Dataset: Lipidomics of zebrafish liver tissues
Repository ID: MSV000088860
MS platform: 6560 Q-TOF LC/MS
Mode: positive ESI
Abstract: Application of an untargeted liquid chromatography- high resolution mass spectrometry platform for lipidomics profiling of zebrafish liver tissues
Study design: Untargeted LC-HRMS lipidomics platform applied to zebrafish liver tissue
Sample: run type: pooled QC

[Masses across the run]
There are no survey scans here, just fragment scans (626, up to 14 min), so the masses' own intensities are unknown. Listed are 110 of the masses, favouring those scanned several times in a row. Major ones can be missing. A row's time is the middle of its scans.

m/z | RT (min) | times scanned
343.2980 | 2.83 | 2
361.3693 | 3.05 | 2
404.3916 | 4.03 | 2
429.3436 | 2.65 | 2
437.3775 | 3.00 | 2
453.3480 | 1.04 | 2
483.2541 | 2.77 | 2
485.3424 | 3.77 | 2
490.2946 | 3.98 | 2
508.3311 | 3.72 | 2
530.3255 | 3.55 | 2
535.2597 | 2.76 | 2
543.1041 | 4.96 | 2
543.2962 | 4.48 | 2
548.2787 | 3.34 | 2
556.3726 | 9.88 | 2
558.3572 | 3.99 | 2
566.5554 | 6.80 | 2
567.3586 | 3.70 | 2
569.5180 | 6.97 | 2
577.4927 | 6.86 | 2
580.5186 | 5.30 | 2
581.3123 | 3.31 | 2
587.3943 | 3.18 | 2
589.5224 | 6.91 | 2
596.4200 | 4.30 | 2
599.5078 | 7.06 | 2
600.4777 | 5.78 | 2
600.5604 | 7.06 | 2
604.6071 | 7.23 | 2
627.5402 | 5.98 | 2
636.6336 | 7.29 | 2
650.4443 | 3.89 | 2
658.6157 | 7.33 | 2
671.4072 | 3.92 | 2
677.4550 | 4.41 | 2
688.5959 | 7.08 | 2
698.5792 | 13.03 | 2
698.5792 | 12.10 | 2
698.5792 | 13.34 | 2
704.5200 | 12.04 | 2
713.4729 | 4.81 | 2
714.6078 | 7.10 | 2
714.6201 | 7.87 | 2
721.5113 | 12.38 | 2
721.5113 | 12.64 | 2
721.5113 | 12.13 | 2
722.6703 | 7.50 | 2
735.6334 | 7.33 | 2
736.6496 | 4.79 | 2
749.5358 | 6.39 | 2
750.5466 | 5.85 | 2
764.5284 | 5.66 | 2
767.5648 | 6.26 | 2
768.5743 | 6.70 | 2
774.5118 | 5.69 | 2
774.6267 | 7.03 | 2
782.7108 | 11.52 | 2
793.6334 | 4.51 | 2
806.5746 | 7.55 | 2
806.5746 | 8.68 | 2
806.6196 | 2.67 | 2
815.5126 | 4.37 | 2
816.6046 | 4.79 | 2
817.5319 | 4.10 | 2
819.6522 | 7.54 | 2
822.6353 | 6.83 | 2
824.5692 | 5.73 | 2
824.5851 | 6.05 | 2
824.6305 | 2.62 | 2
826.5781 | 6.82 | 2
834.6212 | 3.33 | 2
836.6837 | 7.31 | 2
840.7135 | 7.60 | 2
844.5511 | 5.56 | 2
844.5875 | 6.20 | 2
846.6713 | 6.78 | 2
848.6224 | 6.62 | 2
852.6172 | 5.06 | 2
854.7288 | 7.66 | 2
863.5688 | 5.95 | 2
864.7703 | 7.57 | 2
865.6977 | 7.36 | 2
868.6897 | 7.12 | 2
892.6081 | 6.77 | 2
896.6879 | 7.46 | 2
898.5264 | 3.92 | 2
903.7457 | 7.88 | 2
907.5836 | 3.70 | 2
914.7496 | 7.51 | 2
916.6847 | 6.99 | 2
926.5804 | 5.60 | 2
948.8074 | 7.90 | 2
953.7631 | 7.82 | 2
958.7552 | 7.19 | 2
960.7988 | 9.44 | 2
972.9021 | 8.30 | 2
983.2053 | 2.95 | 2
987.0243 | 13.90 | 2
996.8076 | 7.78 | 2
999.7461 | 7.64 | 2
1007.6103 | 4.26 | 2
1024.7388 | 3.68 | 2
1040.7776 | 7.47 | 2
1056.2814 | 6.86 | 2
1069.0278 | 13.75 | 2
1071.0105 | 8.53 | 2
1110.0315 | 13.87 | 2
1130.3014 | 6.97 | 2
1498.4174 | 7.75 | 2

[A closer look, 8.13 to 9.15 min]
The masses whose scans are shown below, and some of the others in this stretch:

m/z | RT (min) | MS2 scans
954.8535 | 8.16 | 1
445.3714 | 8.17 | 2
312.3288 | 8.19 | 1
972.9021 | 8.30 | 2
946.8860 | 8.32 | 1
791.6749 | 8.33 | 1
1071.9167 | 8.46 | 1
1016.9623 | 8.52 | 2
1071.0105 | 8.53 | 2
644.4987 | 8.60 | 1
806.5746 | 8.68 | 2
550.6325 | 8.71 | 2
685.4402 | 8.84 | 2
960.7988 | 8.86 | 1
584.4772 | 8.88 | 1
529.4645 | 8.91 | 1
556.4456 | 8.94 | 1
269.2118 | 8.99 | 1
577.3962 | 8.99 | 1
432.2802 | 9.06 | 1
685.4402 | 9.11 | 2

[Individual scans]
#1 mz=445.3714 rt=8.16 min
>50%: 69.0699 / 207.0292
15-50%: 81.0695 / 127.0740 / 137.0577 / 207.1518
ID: Best ion formula, uncertain: C29H49O3+.

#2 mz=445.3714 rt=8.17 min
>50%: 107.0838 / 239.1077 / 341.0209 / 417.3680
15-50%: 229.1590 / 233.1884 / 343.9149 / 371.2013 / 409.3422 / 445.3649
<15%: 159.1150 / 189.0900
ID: Best ion formula, uncertain: C29H49O3+. This scan alone may not settle the call.

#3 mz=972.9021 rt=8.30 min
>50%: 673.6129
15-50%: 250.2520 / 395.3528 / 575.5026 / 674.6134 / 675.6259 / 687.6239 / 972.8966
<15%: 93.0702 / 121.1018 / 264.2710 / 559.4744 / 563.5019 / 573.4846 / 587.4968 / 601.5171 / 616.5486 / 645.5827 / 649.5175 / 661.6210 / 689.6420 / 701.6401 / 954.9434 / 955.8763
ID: Best ion formula, uncertain: C62H118NO6+.
Peak formulas, by exact mass:
  972.8966 C62H118NO6+ (precursor)
  701.6401 C46H85O4+
  689.6420 C45H85O4+
  687.6239 C45H83O4+
  675.6259 C44H83O4+
  673.6129 C44H81O4+
  616.5486 C36H74NO6+
  601.5171 C39H69O4+
  575.5026 C37H67O4+
  573.4846 C37H65O4+
  563.5019 C36H67O4+
  559.4744 C36H63O4+
  395.3528 C25H47O3+
  250.2520 C17H32N+
  121.1018 C9H13+
  93.0702 C7H9+

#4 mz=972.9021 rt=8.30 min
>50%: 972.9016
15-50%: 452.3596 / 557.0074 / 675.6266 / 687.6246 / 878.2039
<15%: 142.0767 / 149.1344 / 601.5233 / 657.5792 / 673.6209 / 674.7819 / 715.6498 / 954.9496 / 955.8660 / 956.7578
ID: Composition C62H118NO6+; not identified further. (p = 1.00). Likely class: Glycerolipids.
Peak formulas, by exact mass:
  972.9016 C62H118NO6+ (precursor)
  955.8660 C62H115O6+ loss of NH3
  715.6498 C46H85NO4+•
  687.6246 C45H83O4+
  675.6266 C44H83O4+
  657.5792 C43H77O4+
  142.0767 C11H10+•

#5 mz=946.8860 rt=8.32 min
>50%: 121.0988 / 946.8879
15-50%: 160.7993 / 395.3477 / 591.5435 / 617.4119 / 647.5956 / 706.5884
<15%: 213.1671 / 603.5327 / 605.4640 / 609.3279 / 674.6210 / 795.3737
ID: [M+NH4]+ of TG 57:2, C60H112O6 (rule-based lipid annotation).
Peak formulas, by exact mass:
  946.8879 C60H116NO6+ (precursor)
  647.5956 C42H79O4+
  603.5327 C39H71O4+

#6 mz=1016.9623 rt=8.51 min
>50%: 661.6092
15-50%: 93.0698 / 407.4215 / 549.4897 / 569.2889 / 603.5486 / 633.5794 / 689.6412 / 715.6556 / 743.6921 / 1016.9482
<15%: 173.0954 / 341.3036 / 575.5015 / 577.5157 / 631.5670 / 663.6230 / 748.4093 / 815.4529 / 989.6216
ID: Lipid: TG 62:2 (C65H122O6, [M+NH4]+). Sum composition; the individual chains are not resolved.
Peak formulas, by exact mass:
  1016.9482 C65H126NO6+ (precursor)
  743.6921 C49H91O4+
  715.6556 C47H87O4+
  689.6412 C45H85O4+
  661.6092 C43H81O4+
  633.5794 C41H77O4+
  631.5670 C41H75O4+
  577.5157 C37H69O4+
  575.5015 C37H67O4+
  341.3036 C21H41O3+
  173.0954 C12H13O+
  93.0698 C7H9+

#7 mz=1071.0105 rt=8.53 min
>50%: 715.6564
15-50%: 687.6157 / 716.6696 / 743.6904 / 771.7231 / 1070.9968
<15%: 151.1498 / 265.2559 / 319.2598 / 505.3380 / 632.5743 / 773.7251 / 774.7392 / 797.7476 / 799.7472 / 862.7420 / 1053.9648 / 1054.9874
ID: Composition C69H132NO6+; not identified further. (p = 1.00).
Peak formulas, by exact mass:
  1070.9968 C69H132NO6+ (precursor)
  1054.9874 C69H130O6+•
  771.7231 C51H95O4+
  743.6904 C49H91O4+
  716.6696 C47H88O4+•
  715.6564 C47H87O4+
  687.6157 C44H81NO4+•

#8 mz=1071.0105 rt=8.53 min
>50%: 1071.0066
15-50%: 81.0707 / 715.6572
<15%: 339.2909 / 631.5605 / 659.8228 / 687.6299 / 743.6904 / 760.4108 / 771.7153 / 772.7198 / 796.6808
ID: Composition C69H132NO6+; not identified further. (p = 1.00). Likely class: Glycerolipids.
Peak formulas, by exact mass:
  1071.0066 C69H132NO6+ (precursor)
  772.7198 C50H94NO4+
  743.6904 C49H91O4+
  715.6572 C47H87O4+
  687.6299 C45H83O4+
  339.2909 C21H39O3+
  81.0707 C6H9+

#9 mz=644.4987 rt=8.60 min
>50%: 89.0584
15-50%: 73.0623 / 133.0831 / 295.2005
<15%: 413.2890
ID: Best ion formula, uncertain: C32H70NO11+. This scan alone may not settle the call.

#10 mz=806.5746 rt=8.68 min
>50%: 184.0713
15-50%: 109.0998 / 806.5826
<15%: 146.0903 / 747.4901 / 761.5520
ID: Best ion formula, uncertain: C46H81NO8P+. This scan alone may not settle the call.

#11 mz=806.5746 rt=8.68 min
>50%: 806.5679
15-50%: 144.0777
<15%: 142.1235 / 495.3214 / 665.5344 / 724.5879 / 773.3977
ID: Best ion formula, uncertain: C46H81NO8P+. (p = 0.63).
Possible structures for C46H80NO8P [M+H]+ (probability):
  CCCCCC=CCC=CCC=CCC=CCC=CCCC(=O)OC(COC=CCCCCCCCCC(C)C)COP(=O)(O)OCCNC(=O)CCCCC (0.20)
  other (0.80)
Peak formulas, by exact mass:
  806.5679 C46H81NO8P+ (precursor)
  724.5879 C46H78NO5+ loss of H3O3P
  495.3214 C28H48O5P+
  142.1235 C8H16NO+

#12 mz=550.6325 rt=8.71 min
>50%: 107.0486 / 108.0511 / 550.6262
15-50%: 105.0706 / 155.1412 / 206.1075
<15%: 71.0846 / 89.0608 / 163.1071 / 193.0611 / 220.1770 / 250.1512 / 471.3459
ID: By mass alone: 163.1071 C6H15N2O3+, 105.0706 C8H9+, 71.0846 C5H11+.

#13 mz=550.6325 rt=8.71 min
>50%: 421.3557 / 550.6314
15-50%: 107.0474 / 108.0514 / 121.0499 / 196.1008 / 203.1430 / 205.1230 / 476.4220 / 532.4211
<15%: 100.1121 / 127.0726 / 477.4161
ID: Best ion formula, uncertain: C38H80N+. Some main peaks are unassigned, so the spectrum may be mixed.

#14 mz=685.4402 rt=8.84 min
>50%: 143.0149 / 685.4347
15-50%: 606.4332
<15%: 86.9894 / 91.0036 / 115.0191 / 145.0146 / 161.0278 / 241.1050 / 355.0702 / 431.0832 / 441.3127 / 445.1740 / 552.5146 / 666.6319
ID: Best ion formula, uncertain: C42H63NaO4P+. This ion alone may not settle the call.

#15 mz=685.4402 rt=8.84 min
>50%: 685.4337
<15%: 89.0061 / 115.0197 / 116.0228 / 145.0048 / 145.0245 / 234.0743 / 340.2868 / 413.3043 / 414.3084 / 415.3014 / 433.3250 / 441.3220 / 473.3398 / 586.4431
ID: Best ion formula, uncertain: C42H63NaO4P+. This ion alone may not settle the call.

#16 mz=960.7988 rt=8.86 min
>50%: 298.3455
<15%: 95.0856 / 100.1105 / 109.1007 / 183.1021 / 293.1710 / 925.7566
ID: By mass alone: 109.1007 C8H13+, 95.0856 C7H11+.

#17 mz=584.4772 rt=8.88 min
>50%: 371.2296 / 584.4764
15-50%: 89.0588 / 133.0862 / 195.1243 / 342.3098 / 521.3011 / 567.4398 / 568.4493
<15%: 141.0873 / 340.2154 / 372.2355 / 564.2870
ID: Best ion formula, uncertain: C30H66NO9+. (p = 0.77).
Peak formulas, by exact mass:
  584.4764 C30H66NO9+ (precursor)
  371.2296 C16H35O9+
  195.1243 C11H17NO2+•
  133.0862 C6H13O3+
  89.0588 C4H9O2+

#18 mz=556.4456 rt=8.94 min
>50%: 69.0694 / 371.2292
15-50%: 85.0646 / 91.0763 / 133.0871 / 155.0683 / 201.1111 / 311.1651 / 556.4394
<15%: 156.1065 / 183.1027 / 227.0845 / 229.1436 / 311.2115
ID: [M+NH4]+ of C28H58O9; probably Octaethylene glycol monododecyl ether, CCCCCCCCCCCCOCCOCCOCCOCCOCCOCCOCCOCCO or a near isomer. (p = 0.77).
Peak formulas, by exact mass:
  556.4394 C28H62NO9+ (precursor)
  371.2292 C16H35O9+
  229.1436 C12H21O4+
  201.1111 C10H17O4+
  91.0763 C4H11O2+
  85.0646 C5H9O+
  69.0694 C5H9+

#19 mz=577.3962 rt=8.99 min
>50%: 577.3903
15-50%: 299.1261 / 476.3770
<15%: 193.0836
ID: Composition C28H58NaO10+; not identified further. This ion alone may not settle the call.

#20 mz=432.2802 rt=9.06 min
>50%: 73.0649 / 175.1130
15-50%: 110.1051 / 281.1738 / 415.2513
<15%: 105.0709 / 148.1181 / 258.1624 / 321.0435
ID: Losses from the precursor: NH3 to 415.2513.

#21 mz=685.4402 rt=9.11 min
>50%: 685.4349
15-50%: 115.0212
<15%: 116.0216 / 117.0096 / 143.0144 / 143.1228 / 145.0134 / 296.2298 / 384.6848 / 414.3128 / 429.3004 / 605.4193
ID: Best ion formula, uncertain: C42H63NaO4P+. This ion alone may not settle the call.

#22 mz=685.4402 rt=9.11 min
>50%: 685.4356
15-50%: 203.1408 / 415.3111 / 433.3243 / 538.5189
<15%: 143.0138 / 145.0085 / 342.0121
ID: Tentatively Tris(2,4-di-tert-butylphenyl)phosphate, CC(C)(C)c1ccc(OP(=O)(Oc2ccc(C(C)(C)C)cc2C(C)(C)C)Oc2ccc(C(C)(C)C)cc2C(C)(C)C)c(C(C)(C)C)c1 or a related isomer (C42H63O4P, [M+Na]+). This ion alone may not settle the call. (p = 0.56).
Peak formulas, by exact mass:
  685.4356 C42H63NaO4P+ (precursor)
  203.1408 C12H20NaO+

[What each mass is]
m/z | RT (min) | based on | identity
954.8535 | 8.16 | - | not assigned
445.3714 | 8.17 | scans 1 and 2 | tentatively C29H49O3+
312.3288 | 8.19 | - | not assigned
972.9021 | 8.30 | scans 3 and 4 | tentatively C62H118NO6+
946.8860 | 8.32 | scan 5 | TG 57:2, C60H112O6 [M+NH4]+
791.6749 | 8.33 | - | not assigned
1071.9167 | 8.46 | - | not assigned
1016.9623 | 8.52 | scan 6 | TG 62:2, C65H122O6 [M+NH4]+
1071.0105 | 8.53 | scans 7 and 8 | C69H132NO6+
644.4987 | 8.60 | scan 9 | tentatively C32H70NO11+
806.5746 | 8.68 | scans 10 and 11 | tentatively C46H81NO8P+
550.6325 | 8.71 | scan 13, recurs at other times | tentatively C38H80N+ (the spectrum may be mixed) (perhaps background, or a peak's tail)
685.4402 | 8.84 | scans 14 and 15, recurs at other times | tentatively C42H63NaO4P+ (perhaps background, or a peak's tail)
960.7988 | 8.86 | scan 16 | not assigned
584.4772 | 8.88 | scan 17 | tentatively C30H66NO9+
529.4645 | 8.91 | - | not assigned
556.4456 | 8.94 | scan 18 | likely Octaethylene glycol monododecyl ether or an isomer, C28H58O9 [M+NH4]+, usually a lab contaminant
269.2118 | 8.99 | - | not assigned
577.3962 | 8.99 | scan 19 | probably C28H58NaO10+
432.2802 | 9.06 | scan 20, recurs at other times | not assigned (perhaps background, or a peak's tail)
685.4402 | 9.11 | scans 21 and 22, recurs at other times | tentatively Tris(2,4-di-tert-butylphenyl)phosphate or an isomer, C42H63O4P [M+Na]+, usually a lab contaminant (perhaps background, or a peak's tail)